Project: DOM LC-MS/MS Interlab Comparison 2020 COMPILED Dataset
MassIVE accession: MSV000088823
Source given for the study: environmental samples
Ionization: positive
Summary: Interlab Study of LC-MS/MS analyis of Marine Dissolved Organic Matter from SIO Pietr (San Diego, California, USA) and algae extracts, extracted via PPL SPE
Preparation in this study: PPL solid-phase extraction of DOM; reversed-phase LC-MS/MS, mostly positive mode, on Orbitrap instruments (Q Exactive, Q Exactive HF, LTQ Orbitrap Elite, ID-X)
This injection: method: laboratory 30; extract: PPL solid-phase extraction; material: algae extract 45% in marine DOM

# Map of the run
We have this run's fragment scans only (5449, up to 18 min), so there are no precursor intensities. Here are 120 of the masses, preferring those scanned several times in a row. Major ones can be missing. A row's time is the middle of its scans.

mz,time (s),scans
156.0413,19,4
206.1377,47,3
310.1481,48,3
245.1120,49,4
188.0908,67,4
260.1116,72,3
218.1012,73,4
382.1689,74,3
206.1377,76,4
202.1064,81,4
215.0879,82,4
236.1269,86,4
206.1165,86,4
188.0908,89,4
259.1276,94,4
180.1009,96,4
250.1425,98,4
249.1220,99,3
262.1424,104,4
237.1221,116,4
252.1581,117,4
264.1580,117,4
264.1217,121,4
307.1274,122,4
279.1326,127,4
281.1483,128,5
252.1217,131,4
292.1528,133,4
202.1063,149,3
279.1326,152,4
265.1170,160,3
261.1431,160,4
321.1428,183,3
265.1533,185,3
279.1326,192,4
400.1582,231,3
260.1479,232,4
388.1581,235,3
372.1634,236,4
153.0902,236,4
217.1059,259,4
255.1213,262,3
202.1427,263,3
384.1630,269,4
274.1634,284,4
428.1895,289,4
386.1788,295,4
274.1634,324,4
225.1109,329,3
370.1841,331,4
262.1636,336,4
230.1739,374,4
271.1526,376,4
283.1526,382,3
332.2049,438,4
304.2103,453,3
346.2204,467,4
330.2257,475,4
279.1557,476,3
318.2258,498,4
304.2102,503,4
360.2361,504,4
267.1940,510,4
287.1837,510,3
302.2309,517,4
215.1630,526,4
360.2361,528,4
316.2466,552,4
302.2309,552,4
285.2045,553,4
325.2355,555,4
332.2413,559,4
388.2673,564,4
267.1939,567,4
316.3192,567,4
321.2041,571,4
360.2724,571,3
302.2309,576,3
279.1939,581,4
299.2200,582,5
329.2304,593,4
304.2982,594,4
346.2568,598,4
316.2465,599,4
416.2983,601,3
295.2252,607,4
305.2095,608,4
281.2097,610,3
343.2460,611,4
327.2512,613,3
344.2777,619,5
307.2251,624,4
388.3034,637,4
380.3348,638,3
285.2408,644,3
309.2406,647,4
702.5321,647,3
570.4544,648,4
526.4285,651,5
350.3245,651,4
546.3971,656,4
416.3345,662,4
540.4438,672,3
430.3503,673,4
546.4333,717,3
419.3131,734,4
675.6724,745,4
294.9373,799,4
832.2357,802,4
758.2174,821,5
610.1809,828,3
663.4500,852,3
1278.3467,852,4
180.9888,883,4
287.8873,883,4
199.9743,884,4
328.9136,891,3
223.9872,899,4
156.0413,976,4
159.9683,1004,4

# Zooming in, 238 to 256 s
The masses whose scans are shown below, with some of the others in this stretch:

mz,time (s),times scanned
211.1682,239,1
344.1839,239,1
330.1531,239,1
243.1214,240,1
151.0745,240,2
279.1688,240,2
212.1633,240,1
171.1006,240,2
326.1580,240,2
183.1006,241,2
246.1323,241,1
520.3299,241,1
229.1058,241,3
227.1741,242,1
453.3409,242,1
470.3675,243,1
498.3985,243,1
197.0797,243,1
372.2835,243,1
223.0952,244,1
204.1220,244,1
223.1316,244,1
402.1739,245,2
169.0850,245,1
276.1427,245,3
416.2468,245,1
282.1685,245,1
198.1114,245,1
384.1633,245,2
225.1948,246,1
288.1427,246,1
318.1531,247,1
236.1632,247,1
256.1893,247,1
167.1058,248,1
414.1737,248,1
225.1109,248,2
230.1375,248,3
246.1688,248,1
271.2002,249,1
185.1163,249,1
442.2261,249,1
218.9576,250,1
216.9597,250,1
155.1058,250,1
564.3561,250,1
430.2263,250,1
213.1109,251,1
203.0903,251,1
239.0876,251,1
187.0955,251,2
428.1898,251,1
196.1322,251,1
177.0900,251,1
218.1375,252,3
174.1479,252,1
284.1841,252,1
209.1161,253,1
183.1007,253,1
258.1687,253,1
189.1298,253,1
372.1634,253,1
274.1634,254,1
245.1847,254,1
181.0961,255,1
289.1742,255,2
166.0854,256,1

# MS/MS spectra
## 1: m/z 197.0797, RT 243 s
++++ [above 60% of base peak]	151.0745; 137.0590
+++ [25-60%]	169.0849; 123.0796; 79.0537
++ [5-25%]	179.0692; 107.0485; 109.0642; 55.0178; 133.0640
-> Ion formula C10H13O4+; adduct and structure open. Confidence 1.00.

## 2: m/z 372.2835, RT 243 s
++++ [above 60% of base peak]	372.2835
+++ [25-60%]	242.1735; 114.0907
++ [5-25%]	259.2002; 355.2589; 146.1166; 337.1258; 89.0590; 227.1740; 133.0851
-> Likely formula C19H37N3O4 ([M+H]+, ion C19H38N3O4+). Confidence 0.97.
Candidates for C19H37N3O4 [M+H]+, with the chance of each: COC(=O)CCCCCNC(=O)CCCCCNC(=O)CCCCCN (in silico): 0.17; none of these: 0.83

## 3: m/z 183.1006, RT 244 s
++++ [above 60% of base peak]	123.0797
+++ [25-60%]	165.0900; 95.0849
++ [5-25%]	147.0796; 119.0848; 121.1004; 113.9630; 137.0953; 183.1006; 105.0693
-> Likely formula C10H14O3 ([M+H]+, ion C10H15O3+). Confidence 0.89.

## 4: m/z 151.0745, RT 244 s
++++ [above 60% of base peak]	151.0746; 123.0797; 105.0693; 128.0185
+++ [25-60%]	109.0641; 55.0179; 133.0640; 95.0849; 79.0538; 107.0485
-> Ion formula C9H11O2+; adduct and structure open. Confidence 1.00.

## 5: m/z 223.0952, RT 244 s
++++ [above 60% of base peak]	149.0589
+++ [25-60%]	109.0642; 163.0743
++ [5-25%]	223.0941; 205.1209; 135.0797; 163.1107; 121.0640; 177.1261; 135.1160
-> Ion formula C12H15O4+; adduct and structure open. Confidence 1.00.

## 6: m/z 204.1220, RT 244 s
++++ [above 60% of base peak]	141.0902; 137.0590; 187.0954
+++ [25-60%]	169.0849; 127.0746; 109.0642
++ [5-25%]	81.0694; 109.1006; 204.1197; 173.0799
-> Ion formula C9H18NO4+; adduct and structure open. Confidence 1.00.

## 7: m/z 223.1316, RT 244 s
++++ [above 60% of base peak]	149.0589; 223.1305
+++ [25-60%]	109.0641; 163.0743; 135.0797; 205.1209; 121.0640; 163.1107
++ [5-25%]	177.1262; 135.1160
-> Ion formula C13H19O3+; adduct and structure open. Confidence 1.00.

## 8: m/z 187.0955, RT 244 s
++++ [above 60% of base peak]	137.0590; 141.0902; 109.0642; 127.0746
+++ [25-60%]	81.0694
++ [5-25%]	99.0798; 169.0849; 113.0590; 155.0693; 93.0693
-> Ion formula C9H15O4+; adduct and structure open. Confidence 1.00.

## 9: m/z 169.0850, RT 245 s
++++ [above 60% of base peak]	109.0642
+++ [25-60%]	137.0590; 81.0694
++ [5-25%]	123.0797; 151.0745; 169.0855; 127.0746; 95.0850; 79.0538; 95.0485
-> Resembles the [M+H-H2O]+ spectrum of Vanylglycol (COc1cc(C(O)CO)ccc1O, m/z 167.0703); the precursor differs by +H2. That gives C9H13O3+. The scaffold is a hypothesis.

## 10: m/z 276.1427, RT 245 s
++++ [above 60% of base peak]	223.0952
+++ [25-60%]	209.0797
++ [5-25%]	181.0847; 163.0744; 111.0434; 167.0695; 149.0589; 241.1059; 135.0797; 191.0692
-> Likely formula C12H18O6 ([M+NH4]+, ion C12H22NO6+). Confidence 0.99.

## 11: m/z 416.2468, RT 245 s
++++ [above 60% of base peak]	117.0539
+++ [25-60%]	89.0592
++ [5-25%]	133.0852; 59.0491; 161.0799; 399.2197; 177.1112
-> Comes out with scan 2, and the two masses fit one molecule, C19H37N3O4, as [M+H]+ there and [M+2Na-H]+ here. Going by this scan only: [M+NH4]+ of C17H34O10; a weak lead is COC(=O)COCCOCCOCCOCCOCCOCCOCCO or something close to it. Confidence 0.52. Likely class: Carboxylic acids and derivatives.
Candidates for C17H34O10 [M+NH4]+, with the chance of each: COC(=O)COCCOCCOCCOCCOCCOCCOCCO: 0.38; none of these: 0.62

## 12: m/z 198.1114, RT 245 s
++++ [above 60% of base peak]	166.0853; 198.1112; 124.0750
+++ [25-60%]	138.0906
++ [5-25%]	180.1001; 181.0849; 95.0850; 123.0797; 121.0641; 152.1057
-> Ion formula C10H16NO3+; adduct and structure open. Confidence 1.00.

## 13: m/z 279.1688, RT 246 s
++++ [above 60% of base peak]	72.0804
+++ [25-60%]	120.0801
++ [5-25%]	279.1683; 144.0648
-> Likely formula C15H22N2O3 ([M+H]+, ion C15H23N2O3+). Confidence 0.92. Likely class: Carboxylic acids and derivatives.

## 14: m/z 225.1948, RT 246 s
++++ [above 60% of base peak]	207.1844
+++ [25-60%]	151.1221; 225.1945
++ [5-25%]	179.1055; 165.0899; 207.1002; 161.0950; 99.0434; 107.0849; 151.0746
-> Likely formula C13H24N2O ([M+H]+, ion C13H25N2O+). Confidence 0.84.

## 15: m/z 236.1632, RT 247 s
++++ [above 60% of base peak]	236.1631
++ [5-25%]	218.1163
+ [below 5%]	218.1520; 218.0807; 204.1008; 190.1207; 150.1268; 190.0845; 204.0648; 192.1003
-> Best ion formula, uncertain: C14H22NO2+.

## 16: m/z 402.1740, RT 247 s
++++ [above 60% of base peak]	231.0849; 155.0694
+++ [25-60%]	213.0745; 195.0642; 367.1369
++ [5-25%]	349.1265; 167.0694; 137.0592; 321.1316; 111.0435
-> Likely formula C18H24O9 ([M+NH4]+, ion C18H28NO9+). Confidence 0.98.

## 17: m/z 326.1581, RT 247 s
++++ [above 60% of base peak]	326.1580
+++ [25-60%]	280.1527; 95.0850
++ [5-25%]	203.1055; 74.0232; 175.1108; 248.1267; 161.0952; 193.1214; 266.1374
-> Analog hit: 3-Pyrrolidineacetic acid, 2-carboxy-4-[(1Z,3E,5R)-5-carboxy-1-methyl-1,3-hexadien-1-yl]-, (2S,3S,4S)- | CC(=CC=CC(C)C(=O)O)C1CNC(C(=O)O)C1CC(=O)O | [M+H]+ | delta +14.0157 | +CH2. Ion C16H24NO6+, neutral C16H23NO6. The formula is firmer than the structure.

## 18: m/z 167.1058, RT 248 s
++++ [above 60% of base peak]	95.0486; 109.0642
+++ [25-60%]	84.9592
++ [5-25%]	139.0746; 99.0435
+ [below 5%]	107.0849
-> Ion formula C10H15O2+; adduct and structure open. May be an in-source fragment. Confidence 1.00.

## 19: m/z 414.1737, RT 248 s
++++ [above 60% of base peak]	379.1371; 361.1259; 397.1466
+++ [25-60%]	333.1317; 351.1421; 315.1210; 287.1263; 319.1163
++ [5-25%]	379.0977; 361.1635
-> Ion formula C19H28NO9+; adduct and structure open. Confidence 1.00.

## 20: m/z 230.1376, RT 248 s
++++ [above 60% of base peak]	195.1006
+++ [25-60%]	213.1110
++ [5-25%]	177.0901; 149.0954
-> Ion formula C11H20NO4+; adduct and structure open. Confidence 1.00.

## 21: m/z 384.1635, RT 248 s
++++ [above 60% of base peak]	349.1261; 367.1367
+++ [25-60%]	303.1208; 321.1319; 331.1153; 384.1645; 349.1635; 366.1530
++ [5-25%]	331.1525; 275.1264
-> Ion formula C18H26NO8+; adduct and structure open. Confidence 1.00.

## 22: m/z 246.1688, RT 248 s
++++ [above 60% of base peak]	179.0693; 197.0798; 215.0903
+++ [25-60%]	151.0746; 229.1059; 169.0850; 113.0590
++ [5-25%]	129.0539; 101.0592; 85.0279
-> Ion formula C12H24NO4+; adduct and structure open. This scan alone may not settle the call.

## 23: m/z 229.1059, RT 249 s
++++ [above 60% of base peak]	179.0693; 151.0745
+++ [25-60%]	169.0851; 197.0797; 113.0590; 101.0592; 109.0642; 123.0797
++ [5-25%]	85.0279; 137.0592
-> Ion formula C11H17O5+; adduct and structure open. Confidence 1.00.

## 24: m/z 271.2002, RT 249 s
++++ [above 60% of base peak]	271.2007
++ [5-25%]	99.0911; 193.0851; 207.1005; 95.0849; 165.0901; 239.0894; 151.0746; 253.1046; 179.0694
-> Likely formula C14H26N2O3 ([M+H]+, ion C14H27N2O3+). This scan alone may not settle the call. Confidence 0.79.

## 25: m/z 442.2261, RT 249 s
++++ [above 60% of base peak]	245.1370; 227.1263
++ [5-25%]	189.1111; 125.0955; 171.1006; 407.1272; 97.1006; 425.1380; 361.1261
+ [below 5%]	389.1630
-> Tentatively the lipid MGMG 9:1;O2 (C18H32O11, [M+NH4]+). Confidence 0.76.

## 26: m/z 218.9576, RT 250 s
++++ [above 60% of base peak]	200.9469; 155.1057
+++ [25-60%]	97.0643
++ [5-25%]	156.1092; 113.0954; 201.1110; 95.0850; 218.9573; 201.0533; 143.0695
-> Mass differences fit H2O to 200.9469.

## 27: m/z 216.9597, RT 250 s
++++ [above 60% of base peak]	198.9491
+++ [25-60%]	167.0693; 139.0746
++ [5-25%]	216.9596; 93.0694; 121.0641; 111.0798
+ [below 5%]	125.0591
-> Likely formula C6H5BrN2O2 ([M+H]+, ion C6H6BrN2O2+). Much of the strong signal is not assigned to this ion.

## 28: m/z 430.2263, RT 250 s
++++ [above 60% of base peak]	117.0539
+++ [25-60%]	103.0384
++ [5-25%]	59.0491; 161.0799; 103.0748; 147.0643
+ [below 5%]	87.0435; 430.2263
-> [M+NH4]+ of C17H32O11, probably COC(=O)COCCOCCOCCOCCOCCOCCOCC(=O)O. Confidence 0.73.
Candidates for C17H32O11 [M+NH4]+, with the chance of each: COC(=O)COCCOCCOCCOCCOCCOCCOCC(=O)O: 0.73; none of these: 0.27

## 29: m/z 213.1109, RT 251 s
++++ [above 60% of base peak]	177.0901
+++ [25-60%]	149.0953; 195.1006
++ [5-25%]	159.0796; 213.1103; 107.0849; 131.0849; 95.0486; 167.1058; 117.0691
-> Ion formula C11H17O4+; adduct and structure open. Confidence 1.00.

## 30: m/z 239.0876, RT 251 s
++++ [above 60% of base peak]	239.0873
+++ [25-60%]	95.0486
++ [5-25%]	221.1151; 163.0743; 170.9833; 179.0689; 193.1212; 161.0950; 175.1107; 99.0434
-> Likely formula C10H16O5 ([M+Na]+, ion C10H16NaO5+). This scan alone may not settle the call. Confidence 0.87.

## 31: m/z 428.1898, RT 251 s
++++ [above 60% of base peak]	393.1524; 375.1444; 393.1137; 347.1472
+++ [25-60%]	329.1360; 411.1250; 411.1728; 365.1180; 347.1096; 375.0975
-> Likely formula C20H26O9 ([M+NH4]+, ion C20H30NO9+). Confidence 0.96.

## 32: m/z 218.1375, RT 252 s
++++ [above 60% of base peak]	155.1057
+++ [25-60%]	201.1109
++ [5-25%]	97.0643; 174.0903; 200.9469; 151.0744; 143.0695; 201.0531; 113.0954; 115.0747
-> Likely formula C10H16O4 ([M+NH4]+, ion C10H20NO4+). Confidence 0.98.

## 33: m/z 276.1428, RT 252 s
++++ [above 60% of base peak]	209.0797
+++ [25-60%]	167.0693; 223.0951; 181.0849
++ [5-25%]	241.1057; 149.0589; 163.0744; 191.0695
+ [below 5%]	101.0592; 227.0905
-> Likely formula C12H18O6 ([M+NH4]+, ion C12H22NO6+). Confidence 0.99.

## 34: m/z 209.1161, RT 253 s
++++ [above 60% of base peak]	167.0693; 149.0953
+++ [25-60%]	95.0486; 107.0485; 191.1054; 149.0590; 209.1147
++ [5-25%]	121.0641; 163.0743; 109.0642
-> Ion formula C12H17O3+; adduct and structure open. Confidence 0.99.

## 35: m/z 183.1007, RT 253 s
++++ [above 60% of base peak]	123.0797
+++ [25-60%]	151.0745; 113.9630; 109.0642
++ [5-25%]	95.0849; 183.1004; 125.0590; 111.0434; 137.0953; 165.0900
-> Ion formula C10H15O3+; adduct and structure open. Confidence 0.98.

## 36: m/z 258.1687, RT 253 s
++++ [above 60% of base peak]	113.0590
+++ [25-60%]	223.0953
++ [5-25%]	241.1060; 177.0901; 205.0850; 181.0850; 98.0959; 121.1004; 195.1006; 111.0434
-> Likely formula C13H20O4 ([M+NH4]+, ion C13H24NO4+). Confidence 0.86.

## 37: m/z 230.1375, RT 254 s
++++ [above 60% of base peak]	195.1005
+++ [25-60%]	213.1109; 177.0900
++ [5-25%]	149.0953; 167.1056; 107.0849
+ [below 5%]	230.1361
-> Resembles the [M+NH4]+ spectrum of Isolactarorufin (CC1(C)CC2C(C1)C(C)(O)C13CC1(COC3=O)C2O, m/z 284.1856); the precursor differs by -C4H6. So [M+NH4]+ of C11H16O4. The link is tentative.

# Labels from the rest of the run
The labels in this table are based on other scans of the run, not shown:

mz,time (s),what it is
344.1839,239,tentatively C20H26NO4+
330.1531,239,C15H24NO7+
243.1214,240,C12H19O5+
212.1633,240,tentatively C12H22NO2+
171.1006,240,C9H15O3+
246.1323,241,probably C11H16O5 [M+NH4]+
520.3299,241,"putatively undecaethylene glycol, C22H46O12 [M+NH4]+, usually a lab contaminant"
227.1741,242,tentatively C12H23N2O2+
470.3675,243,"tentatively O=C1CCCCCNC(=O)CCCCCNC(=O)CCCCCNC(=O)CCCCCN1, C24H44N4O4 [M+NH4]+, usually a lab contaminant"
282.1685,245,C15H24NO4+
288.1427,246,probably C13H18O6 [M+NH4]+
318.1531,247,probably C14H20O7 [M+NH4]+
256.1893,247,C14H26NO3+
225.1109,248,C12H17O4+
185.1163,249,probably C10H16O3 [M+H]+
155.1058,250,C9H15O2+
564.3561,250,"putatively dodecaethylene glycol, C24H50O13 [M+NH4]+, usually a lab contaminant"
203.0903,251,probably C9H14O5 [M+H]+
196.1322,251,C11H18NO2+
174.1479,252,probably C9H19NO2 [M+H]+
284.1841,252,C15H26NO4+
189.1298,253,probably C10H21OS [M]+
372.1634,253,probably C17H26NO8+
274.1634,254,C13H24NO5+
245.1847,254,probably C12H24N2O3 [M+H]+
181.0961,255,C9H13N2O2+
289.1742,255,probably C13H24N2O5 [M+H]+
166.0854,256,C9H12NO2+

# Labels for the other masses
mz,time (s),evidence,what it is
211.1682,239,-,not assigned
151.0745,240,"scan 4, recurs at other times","C9H11O2+ (perhaps background, or a peak's tail)"
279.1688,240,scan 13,probably C15H22N2O3 [M+H]+
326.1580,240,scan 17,probably C16H23NO6 [M+H]+
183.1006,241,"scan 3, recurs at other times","probably C10H14O3 [M+H]+ (perhaps background, or a peak's tail)"
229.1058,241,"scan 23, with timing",probably [M+H]+ of the molecule that gives 246.1323 (C11H16O5)
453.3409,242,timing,"probably [M+H]+ of the molecule that gives 470.3675 (tentatively O=C1CCCCCNC(=O)CCCCCNC(=O)CCCCCNC(=O)CCCCCN1), usually a lab contaminant"
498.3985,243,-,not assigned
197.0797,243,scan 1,C10H13O4+
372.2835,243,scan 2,probably C19H37N3O4 [M+H]+
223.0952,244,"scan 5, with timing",probably [M+H-2H2O]+ of the molecule that gives 276.1427 (C12H18O6)
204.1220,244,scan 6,C9H18NO4+
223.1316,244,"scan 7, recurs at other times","C13H19O3+ (perhaps background, or a peak's tail)"
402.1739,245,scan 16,probably C18H24O9 [M+NH4]+
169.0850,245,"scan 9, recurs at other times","C9H13O3+ (perhaps background, or a peak's tail)"
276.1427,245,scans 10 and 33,probably C12H18O6 [M+NH4]+
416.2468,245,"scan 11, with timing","tentatively COC(=O)COCCOCCOCCOCCOCCOCCOCCO or an isomer, C17H34O10 [M+NH4]+, usually a lab contaminant, though it may just be [M+2Na-H]+ of the molecule that gives 372.2835 (C19H37N3O4)"
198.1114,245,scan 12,C10H16NO3+
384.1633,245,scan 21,C18H26NO8+
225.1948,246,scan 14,probably C13H24N2O [M+H]+
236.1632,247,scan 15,tentatively C14H22NO2+
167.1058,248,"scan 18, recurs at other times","C10H15O2+ (perhaps background, or a peak's tail)"
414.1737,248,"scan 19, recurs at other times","C19H28NO9+ (perhaps background, or a peak's tail)"
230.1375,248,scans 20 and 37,probably C11H16O4 [M+NH4]+
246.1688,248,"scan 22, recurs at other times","probably C12H24NO4+ (perhaps background, or a peak's tail)"
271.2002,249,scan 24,probably C14H26N2O3 [M+H]+
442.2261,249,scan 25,"tentatively MGMG 9:1;O2, C18H32O11 [M+NH4]+"
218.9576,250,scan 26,not assigned
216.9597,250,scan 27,probably C6H5BrN2O2 [M+H]+ (the spectrum may be mixed)
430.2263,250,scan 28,"likely COC(=O)COCCOCCOCCOCCOCCOCCOCC(=O)O, C17H32O11 [M+NH4]+, usually a lab contaminant"
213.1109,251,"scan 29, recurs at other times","C11H17O4+ (perhaps background, or a peak's tail)"
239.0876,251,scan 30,probably C10H16O5 [M+Na]+
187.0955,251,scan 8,C9H15O4+
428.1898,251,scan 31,probably C20H26O9 [M+NH4]+
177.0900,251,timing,probably [M+H-2H2O]+ of the molecule that gives 230.1375 (C11H16O4)
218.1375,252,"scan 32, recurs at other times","probably C10H16O4 [M+NH4]+ (perhaps background, or a peak's tail)"
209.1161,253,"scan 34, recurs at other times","C12H17O3+ (perhaps background, or a peak's tail)"
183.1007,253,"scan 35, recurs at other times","C10H15O3+ (perhaps background, or a peak's tail)"
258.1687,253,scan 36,probably C13H20O4 [M+NH4]+

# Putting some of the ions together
- At 241 s, 2 masses probably come from one molecule, C11H16O5: 246.1323 [M+NH4]+ and 229.1058 [M+H]+.
- At 243 s, 2 masses probably come from one molecule, tentatively O=C1CCCCCNC(=O)CCCCCNC(=O)CCCCCNC(=O)CCCCCN1 (C24H44N4O4), usually a lab contaminant: 470.3675 [M+NH4]+ and 453.3409 [M+H]+.
- At 245 s, 2 masses probably come from one molecule, C12H18O6: 276.1427 [M+NH4]+ and 223.0952 [M+H-2H2O]+.
- At 248 s, 2 masses probably come from one molecule, C11H16O4: 230.1375 [M+NH4]+ and 177.0900 [M+H-2H2O]+.